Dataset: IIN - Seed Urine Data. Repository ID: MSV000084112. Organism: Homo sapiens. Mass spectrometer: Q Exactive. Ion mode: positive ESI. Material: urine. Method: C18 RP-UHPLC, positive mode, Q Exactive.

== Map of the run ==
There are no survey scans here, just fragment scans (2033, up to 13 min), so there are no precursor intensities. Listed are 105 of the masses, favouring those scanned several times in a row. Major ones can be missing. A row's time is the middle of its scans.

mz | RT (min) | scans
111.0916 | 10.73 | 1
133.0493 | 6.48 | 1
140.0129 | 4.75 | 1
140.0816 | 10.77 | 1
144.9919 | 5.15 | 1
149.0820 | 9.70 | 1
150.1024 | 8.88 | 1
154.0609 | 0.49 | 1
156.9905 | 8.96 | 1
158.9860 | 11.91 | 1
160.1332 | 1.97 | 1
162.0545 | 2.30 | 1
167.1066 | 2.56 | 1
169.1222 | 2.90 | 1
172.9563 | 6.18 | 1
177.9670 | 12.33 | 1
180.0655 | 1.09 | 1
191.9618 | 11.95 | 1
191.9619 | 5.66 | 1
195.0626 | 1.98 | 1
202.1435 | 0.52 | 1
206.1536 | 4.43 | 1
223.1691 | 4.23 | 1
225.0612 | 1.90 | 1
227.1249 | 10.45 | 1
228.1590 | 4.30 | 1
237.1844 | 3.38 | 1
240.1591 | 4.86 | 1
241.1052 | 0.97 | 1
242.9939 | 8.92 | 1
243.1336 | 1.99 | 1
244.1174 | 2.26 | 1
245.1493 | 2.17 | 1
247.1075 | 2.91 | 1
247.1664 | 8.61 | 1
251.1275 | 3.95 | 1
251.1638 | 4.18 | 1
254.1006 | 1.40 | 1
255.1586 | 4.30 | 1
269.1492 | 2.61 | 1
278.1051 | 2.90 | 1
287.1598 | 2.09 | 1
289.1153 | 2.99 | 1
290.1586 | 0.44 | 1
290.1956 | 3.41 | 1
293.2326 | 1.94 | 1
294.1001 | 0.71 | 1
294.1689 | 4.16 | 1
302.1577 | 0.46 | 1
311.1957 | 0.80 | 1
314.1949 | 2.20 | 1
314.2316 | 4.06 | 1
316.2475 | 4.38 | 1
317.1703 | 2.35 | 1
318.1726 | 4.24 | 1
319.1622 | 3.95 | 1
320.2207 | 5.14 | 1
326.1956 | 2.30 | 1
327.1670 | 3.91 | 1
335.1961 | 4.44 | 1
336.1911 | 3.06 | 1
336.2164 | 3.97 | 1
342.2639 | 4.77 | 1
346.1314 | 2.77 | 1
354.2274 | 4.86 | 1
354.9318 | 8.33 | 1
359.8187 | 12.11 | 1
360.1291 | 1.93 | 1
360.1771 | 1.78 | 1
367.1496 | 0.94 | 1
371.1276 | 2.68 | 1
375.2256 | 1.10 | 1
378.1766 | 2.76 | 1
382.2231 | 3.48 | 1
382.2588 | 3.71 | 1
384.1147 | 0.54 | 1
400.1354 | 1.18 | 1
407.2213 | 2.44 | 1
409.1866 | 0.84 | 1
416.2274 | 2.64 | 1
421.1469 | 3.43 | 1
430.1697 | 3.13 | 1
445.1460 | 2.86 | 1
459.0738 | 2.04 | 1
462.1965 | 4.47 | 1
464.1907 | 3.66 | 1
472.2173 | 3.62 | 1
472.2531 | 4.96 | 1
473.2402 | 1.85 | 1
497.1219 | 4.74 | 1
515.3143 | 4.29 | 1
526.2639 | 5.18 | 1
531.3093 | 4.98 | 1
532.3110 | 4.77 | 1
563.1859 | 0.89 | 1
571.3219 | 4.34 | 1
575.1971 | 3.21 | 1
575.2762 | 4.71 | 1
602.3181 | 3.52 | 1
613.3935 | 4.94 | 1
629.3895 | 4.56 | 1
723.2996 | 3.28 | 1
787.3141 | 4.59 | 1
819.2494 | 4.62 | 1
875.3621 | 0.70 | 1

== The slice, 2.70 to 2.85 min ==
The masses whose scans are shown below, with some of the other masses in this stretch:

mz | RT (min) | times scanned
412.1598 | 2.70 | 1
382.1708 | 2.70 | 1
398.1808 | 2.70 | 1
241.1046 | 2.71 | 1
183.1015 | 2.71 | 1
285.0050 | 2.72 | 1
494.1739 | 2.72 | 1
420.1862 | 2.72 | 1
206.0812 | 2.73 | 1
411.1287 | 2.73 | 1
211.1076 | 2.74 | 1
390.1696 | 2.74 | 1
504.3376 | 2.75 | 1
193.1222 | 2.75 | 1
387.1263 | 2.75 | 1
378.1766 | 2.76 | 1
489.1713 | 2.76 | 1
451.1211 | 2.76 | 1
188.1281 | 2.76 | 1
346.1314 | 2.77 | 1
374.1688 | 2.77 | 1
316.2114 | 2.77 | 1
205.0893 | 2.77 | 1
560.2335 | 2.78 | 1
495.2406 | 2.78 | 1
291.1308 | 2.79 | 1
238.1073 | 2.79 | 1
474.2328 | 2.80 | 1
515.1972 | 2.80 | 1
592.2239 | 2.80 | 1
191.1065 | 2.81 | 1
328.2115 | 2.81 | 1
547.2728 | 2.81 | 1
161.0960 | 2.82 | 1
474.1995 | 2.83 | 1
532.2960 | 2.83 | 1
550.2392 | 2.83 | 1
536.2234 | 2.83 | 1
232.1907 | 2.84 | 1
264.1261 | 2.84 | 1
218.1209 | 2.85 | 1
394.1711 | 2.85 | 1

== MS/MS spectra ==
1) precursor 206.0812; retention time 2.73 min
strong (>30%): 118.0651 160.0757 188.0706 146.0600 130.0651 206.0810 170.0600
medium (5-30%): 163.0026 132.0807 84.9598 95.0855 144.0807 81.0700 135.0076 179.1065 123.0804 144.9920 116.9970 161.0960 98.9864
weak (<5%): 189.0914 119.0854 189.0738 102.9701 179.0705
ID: Level 2: Indolelactic acid | C11H11NO3 | [M+H]+ | O=C(O)C(O)Cc1c[nH]c2ccccc12. Class: Organoheterocyclic compounds / Indoles and derivatives.
Assigned peaks:
- 118.0651: C8H8N+ (piece *c1c[nH]c2ccccc12)
- 130.0651: C9H8N+ indolylmethyl (quinolinium)
- 132.0807: C9H10N+ (piece *Cc1c[nH]c2ccccc12)
- 144.0807: C10H10N+
- 146.0600: C9H8NO+
- 160.0757: C10H10NO+
- 170.0600: C11H8NO+
- 188.0706: C11H10NO2+
- 206.0810: precursor

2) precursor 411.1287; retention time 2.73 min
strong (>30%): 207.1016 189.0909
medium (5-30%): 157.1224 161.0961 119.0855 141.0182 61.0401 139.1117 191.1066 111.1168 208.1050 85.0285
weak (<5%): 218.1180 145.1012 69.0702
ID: The ion is C19H23O10+. Confidence 0.90.
Assigned peaks:
- 69.0702: C5H9+
- 85.0285: C4H5O2+
- 111.1168: C8H15+
- 119.0855: C9H11+
- 139.1117: C9H15O+
- 141.0182: C6H5O4+
- 145.1012: C11H13+
- 157.1224: C9H17O2+
- 161.0961: C11H13O+
- 189.0909: C12H13O2+
- 191.1066: C12H15O2+
- 207.1016: C12H15O3+

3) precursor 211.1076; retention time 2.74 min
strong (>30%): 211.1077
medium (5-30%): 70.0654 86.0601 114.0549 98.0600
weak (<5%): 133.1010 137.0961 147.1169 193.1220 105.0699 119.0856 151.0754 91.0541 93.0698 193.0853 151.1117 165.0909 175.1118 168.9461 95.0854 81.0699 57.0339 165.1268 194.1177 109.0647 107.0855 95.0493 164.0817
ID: C10H15N2O3+; most likely C10H14N2O3 as [M+H]+. No structure assigned. Confidence 0.97. Likely class: Carboxylic acids and derivatives.
Candidates for C10H14N2O3 [M+H]+, with the chance of each:
- Cyclic-Pro-hyp, O=C1C2CC(O)CN2C(=O)C2CCCN12, p=32%
- something else, p=68%
Assigned peaks:
- 57.0339: C3H5O+
- 70.0654: C4H8N+
- 81.0699: C6H9+
- 86.0601: C4H8NO+
- 91.0541: C7H7+
- 93.0698: C7H9+
- 95.0493: C6H7O+
- 95.0854: C7H11+
- 98.0600: C5H8NO+
- 105.0699: C8H9+
- 107.0855: C8H11+
- 109.0647: C7H9O+
- 114.0549: C5H8NO2+
- 119.0856: C9H11+
- 137.0961: C9H13O+
- 151.0754: C9H11O2+
- 211.1077: precursor

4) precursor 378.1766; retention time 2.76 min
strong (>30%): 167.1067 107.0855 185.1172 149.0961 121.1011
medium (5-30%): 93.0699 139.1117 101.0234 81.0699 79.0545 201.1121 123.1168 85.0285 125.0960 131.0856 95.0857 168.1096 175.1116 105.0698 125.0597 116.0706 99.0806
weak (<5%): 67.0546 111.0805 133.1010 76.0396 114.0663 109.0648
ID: C16H28NO9+; most likely C16H24O9 as [M+NH4]+. No structure assigned. Confidence 0.98.
Assigned peaks:
- 67.0546: C5H7+
- 79.0545: C6H7+
- 81.0699: C6H9+
- 85.0285: C4H5O2+
- 93.0699: C7H9+
- 95.0857: C7H11+
- 99.0806: C6H11O+
- 101.0234: C4H5O3+
- 105.0698: C8H9+
- 107.0855: C8H11+
- 109.0648: C7H9O+
- 111.0805: C7H11O+
- 121.1011: C9H13+
- 123.1168: C9H15+
- 125.0597: C7H9O2+
- 125.0960: C8H13O+
- 131.0856: C10H11+
- 133.1010: C10H13+
- 139.1117: C9H15O+
- 149.0961: C10H13O+
- 167.1067: C10H15O2+
- 175.1116: C12H15O+
- 185.1172: C10H17O3+
- 201.1121: C10H17O4+

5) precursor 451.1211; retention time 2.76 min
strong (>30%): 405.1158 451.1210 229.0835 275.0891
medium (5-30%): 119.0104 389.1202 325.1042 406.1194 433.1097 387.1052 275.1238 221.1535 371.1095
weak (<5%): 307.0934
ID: Losses from the precursor: CH2O2 to 405.1158, C6H8O6 to 275.0891. No confident formula. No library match.

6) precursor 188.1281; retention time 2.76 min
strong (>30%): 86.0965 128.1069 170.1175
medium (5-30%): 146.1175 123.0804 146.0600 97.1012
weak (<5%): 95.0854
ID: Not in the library, but it fragments like N-acetyl-l-leucine (CC(O)=NC(CC(C)C)C(=O)O) offset by +14.0157 = +CH2. That gives C9H17NO3 ([M+H]+). Reads as one more CH2 (methylated form or homolog). The link is tentative.
Assigned peaks:
- 86.0965: C5H12N+
- 128.1069: C7H14NO+
- 146.1175: C7H16NO2+
- 170.1175: C9H16NO2+

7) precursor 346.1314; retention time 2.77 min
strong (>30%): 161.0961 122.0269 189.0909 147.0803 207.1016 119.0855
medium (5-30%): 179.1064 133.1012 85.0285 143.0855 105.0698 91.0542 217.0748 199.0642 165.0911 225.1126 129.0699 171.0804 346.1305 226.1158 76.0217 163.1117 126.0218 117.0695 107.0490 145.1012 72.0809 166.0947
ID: C15H24NO6S+; most likely C15H23NO6S as [M+H]+. No structure assigned. Confidence 0.79.
Assigned peaks:
- 72.0809: C4H10N+
- 76.0217: C2H6NS+
- 85.0285: C4H5O2+
- 91.0542: C7H7+
- 105.0698: C8H9+
- 107.0490: C7H7O+
- 117.0695: C9H9+
- 119.0855: C9H11+
- 122.0269: C3H8NO2S+
- 126.0218: C2H8NO3S+
- 129.0699: C10H9+
- 133.1012: C10H13+
- 143.0855: C11H11+
- 145.1012: C11H13+
- 147.0803: C10H11O+
- 161.0961: C11H13O+
- 163.1117: C11H15O+
- 165.0911: C10H13O2+
- 171.0804: C12H11O+
- 179.1064: C11H15O2+
- 189.0909: C12H13O2+
- 199.0642: C6H15O5S+
- 207.1016: C12H15O3+
- 225.1126: C12H17O4+
- 346.1305: precursor

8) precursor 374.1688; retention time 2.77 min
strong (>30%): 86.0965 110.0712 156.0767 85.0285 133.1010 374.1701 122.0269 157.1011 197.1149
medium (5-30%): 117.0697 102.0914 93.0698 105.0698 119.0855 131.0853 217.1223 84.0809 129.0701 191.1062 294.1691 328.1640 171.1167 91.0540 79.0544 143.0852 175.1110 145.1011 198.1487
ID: Losses from the precursor: CH2O2 to 328.1640. Fragments with one fitting formula: 171.1167 C13H15+, 157.1011 C12H13+, 156.0767 C6H10N3O2+, 145.1011 C11H13+, 143.0852 C11H11+, 133.1010 C10H13+, 131.0853 C10H11+, 129.0701 C10H9+, 119.0855 C9H11+, 117.0697 C9H9+, 110.0712 C5H8N3+, 105.0698 C8H9+, 102.0914 C5H12NO+, 93.0698 C7H9+, 91.0540 C7H7+, 86.0965 C5H12N+, 85.0285 C4H5O2+, 84.0809 C5H10N+, 79.0544 C6H7+. Often a marker: 110.0712 (histidine immonium), 91.0540 (benzyl or tropylium), 86.0965 (leucine or isoleucine immonium); isomers are possible. Candidate ion formulas, none certain: C19H24N3O5+ 0.22. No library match.

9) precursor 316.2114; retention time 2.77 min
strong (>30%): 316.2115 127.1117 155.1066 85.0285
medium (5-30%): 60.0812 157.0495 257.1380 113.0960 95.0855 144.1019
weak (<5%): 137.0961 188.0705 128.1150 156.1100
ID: acylcarnitine; CAR 9:1;O; C16H29NO5; [M+H]+.
Assigned peaks:
- 60.0812: C3H10N+
- 85.0285: C4H5O2+
- 95.0855: C7H11+
- 113.0960: C7H13O+
- 127.1117: C8H15O+
- 137.0961: C9H13O+
- 144.1019: C7H14NO2+
- 155.1066: C9H15O2+
- 157.0495: C7H9O4+
- 257.1380: C13H21O5+
- 316.2115: precursor

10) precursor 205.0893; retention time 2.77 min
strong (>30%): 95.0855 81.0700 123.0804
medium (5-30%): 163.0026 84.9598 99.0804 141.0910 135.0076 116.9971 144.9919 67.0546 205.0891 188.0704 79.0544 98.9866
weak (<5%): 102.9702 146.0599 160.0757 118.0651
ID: Ion formula probably C9H17O3S+. Confidence 0.51.
Assigned peaks:
- 67.0546: C5H7+
- 79.0544: C6H7+
- 81.0700: C6H9+
- 95.0855: C7H11+
- 99.0804: C6H11O+
- 123.0804: C8H11O+
- 141.0910: C8H13O2+
- 205.0891: precursor

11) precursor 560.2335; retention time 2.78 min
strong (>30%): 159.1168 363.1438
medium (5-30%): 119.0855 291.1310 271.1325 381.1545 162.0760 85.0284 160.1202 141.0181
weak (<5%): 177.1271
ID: Ion formula probably C25H38NO13+. Confidence 0.54.
Assigned peaks:
- 85.0284: C4H5O2+
- 119.0855: C9H11+
- 141.0181: C6H5O4+
- 159.1168: C12H15+
- 162.0760: C6H12NO4+
- 177.1271: C12H17O+
- 271.1325: C17H19O3+
- 363.1438: C19H23O7+
- 381.1545: C19H25O8+

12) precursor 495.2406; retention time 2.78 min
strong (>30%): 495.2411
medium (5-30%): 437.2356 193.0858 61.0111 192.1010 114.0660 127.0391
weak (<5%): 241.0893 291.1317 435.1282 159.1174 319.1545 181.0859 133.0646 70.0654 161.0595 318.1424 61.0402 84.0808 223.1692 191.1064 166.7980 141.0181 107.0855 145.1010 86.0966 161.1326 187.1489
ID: Fragments with one fitting formula: 161.1326 C12H17+, 159.1174 C12H15+, 145.1010 C11H13+, 127.0391 C6H7O3+, 114.0660 C4H8N3O+, 107.0855 C8H11+, 86.0966 C5H12N+, 84.0808 C5H10N+, 70.0654 C4H8N+. No confident formula. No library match.

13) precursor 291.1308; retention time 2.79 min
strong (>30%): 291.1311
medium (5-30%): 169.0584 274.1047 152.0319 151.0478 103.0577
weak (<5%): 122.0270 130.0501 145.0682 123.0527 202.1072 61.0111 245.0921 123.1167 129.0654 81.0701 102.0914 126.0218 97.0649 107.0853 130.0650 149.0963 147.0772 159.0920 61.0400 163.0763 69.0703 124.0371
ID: C13H20N2NaO4+; most likely C13H20N2O4 as [M+Na]+. No structure assigned. Confidence 0.90. Likely class: Carboxylic acids and derivatives.
Assigned peaks:
- 69.0703: C5H9+
- 81.0701: C6H9+
- 97.0649: C6H9O+
- 102.0914: C5H12NO+
- 107.0853: C8H11+
- 123.0527: C4H8N2NaO+
- 123.1167: C9H15+
- 124.0371: C4H7NNaO2+
- 129.0654: C5H9N2O2+
- 130.0501: C5H8NO3+
- 130.0650: C9H8N+
- 149.0963: C10H13O+
- 151.0478: C5H8N2NaO2+
- 152.0319: C5H7NNaO3+
- 159.0920: C10H11N2+
- 169.0584: C5H10N2NaO3+
- 202.1072: C9H16NO4+
- 274.1047: C13H17NNaO4+
- 291.1311: precursor

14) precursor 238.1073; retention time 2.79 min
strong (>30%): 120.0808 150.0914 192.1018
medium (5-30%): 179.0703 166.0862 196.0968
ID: C12H16NO4+; most likely C12H15NO4 as [M+H]+. No structure assigned. Confidence 0.98. Likely class: Carboxylic acids and derivatives.
Candidates for C12H15NO4 [M+H]+, with the chance of each:
- N-lactoyl-phenylalanine, CC(O)C(=O)NC(Cc1ccccc1)C(=O)O, p=21%
- something else, p=79%
Assigned peaks:
- 120.0808: C8H10N+
- 150.0914: C9H12NO+
- 166.0862: C9H12NO2+
- 179.0703: C10H11O3+
- 192.1018: C11H14NO2+
- 196.0968: C10H14NO3+

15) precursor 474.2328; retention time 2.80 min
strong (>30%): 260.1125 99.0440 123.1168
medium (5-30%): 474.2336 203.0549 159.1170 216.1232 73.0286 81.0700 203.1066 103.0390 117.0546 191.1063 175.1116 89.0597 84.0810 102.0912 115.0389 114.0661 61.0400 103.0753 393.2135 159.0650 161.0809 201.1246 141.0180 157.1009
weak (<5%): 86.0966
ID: Candidate ion formulas, none certain: C22H36NO10+ 0.89. Assuming C22H36NO10+: peaks explained: 260.1125 C11H18NO6+, 216.1232 C10H18NO4+, 203.1066 C13H15O2+, 203.0549 C8H11O6+, 191.1063 C12H15O2+, 175.1116 C12H15O+, 161.0809 C7H13O4+, 159.1170 C12H15+, 159.0650 C7H11O4+, 157.1009 C12H13+, 141.0180 C6H5O4+, 123.1168 C9H15+, 117.0546 C5H9O3+, 115.0389 C5H7O3+, 103.0753 C5H11O2+, 103.0390 C4H7O3+, 99.0440 C5H7O2+, 89.0597 C4H9O2+, 81.0700 C6H9+, 73.0286 C3H5O2+. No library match.

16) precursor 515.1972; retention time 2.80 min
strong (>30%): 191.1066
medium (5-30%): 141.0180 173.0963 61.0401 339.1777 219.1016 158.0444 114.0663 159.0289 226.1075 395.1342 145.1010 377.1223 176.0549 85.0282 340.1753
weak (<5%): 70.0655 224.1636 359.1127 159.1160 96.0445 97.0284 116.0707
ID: Fragments with one fitting formula: 159.0289 C6H7O5+, 145.1010 C11H13+, 114.0663 C4H8N3O+, 85.0282 C4H5O2+. Candidate ion formulas, none certain: C21H31N4O11+ 0.11. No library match.

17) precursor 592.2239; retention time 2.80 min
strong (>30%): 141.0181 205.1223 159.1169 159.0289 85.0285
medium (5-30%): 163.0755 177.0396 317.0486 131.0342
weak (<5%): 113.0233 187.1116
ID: C25H38NO15+; most likely C25H34O15 as [M+NH4]+. No structure assigned. Confidence 1.00.
Assigned peaks:
- 85.0285: C4H5O2+
- 113.0233: C5H5O3+
- 131.0342: C5H7O4+
- 141.0181: C6H5O4+
- 159.0289: C6H7O5+
- 159.1169: C12H15+
- 163.0755: C10H11O2+
- 177.0396: C6H9O6+
- 187.1116: C13H15O+
- 205.1223: C13H17O2+

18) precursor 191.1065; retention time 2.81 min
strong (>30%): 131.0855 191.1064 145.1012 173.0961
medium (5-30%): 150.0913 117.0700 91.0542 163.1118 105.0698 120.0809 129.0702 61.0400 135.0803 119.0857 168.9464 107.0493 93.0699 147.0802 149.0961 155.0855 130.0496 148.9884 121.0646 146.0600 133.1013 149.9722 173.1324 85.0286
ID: Losses from the precursor: H2O to 173.0961, CO to 163.1118, CH2O2 to 145.1012, C2H4O2 to 131.0855. Candidate ion formulas, none certain: C12H15O2+ 0.96. Assuming C12H15O2+: fragment formulas: 173.0961 C12H13O+, 163.1118 C11H15O+, 155.0855 C12H11+, 149.0961 C10H13O+, 147.0802 C10H11O+, 145.1012 C11H13+, 135.0803 C9H11O+, 133.1013 C10H13+, 131.0855 C10H11+, 129.0702 C10H9+, 121.0646 C8H9O+, 119.0857 C9H11+, 117.0700 C9H9+, 107.0493 C7H7O+, 105.0698 C8H9+, 93.0699 C7H9+, 91.0542 C7H7+, 85.0286 C4H5O2+. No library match.

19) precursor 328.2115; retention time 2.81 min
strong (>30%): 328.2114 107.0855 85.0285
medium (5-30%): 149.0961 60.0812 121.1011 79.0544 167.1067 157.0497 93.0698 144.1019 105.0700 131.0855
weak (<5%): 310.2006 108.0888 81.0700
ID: [M+H]+ of CAR 10:2;O, C17H29NO5 (rule-based lipid annotation).
Assigned peaks:
- 60.0812: C3H10N+
- 79.0544: C6H7+
- 81.0700: C6H9+
- 85.0285: C4H5O2+
- 93.0698: C7H9+
- 105.0700: C8H9+
- 107.0855: C8H11+
- 121.1011: C9H13+
- 131.0855: C10H11+
- 144.1019: C7H14NO2+
- 149.0961: C10H13O+
- 157.0497: C7H9O4+
- 167.1067: C10H15O2+
- 310.2006: C17H28NO4+
- 328.2114: precursor

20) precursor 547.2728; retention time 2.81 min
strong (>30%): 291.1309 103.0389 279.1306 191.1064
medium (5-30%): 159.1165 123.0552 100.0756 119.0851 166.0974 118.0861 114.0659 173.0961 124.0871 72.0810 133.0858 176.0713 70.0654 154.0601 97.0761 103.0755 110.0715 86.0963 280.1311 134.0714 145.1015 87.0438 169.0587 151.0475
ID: Ion formula probably C22H39N6O10+. This spectrum alone may not be enough to confirm it. Confidence 0.57.
Assigned peaks:
- 70.0654: C4H8N+
- 72.0810: C4H10N+
- 86.0963: C5H12N+
- 87.0438: C4H7O2+
- 97.0761: C5H9N2+
- 100.0756: C5H10NO+
- 103.0389: C4H7O3+
- 103.0755: C5H11O2+
- 110.0715: C5H8N3+
- 114.0659: C4H8N3O+
- 118.0861: C5H12NO2+
- 119.0851: C9H11+
- 123.0552: C6H7N2O+
- 124.0871: C6H10N3+
- 133.0858: C6H13O3+
- 134.0714: C7H8N3+
- 145.1015: C11H13+
- 154.0601: C6H8N3O2+
- 159.1165: C12H15+
- 166.0974: C8H12N3O+
- 173.0961: C12H13O+
- 176.0713: C10H10NO2+
- 191.1064: C12H15O2+
- 279.1306: C9H19N4O6+

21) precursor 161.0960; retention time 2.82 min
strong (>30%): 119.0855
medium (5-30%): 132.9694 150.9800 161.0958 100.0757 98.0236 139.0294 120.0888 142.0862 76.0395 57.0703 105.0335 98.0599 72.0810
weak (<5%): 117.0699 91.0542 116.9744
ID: C11H13O+; most likely C11H12O as [M+H]+. No structure assigned. Confidence 0.74.
Assigned peaks:
- 57.0703: C4H9+
- 91.0542: C7H7+
- 105.0335: C7H5O+
- 117.0699: C9H9+
- 119.0855: C9H11+
- 161.0958: precursor

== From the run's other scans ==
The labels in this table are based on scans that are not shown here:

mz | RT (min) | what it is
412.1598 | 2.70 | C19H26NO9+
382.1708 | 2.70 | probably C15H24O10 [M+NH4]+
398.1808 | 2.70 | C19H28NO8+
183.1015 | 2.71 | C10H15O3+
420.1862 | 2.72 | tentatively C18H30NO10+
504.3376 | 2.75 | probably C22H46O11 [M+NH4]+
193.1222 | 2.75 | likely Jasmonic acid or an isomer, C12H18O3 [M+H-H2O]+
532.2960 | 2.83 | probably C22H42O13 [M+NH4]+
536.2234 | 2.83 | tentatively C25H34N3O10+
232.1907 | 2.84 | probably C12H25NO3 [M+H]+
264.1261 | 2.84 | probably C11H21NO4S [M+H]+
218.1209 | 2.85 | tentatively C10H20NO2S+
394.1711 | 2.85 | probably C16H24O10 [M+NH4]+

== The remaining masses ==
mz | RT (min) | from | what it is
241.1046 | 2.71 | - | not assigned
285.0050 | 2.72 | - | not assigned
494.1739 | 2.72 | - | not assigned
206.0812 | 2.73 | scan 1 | putatively Indolelactic acid, C11H11NO3 [M+H]+
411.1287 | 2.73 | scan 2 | C19H23O10+
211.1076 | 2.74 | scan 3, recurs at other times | probably C10H14N2O3 [M+H]+ (perhaps background, or a peak's tail)
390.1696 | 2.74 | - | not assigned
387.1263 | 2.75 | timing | probably [M+Na]+ of the molecule that gives 382.1708 (C15H24O10)
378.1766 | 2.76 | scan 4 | probably C16H24O9 [M+NH4]+
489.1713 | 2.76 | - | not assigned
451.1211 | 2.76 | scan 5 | not assigned
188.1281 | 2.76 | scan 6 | probably C9H17NO3 [M+H]+
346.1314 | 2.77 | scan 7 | probably C15H23NO6S [M+H]+
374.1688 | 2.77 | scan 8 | not assigned
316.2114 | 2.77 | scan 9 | CAR 9:1;O, C16H29NO5 [M+H]+
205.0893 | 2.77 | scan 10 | tentatively C9H17O3S+
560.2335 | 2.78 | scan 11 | tentatively C25H38NO13+
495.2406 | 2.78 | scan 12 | not assigned
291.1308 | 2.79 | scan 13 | probably C13H20N2O4 [M+Na]+
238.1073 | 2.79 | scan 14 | probably C12H15NO4 [M+H]+
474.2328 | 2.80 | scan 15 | not assigned
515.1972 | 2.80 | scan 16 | not assigned
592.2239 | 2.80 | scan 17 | probably C25H34O15 [M+NH4]+
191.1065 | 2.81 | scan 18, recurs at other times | not assigned (perhaps background, or a peak's tail)
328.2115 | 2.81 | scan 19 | CAR 10:2;O, C17H29NO5 [M+H]+
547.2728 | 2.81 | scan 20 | tentatively C22H39N6O10+
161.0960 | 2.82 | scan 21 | probably C11H12O [M+H]+
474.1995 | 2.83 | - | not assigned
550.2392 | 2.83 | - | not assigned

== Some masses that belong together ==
- At 2.70 min, 2 masses probably come from one molecule, C15H24O10: 382.1708 [M+NH4]+ and 387.1263 [M+Na]+.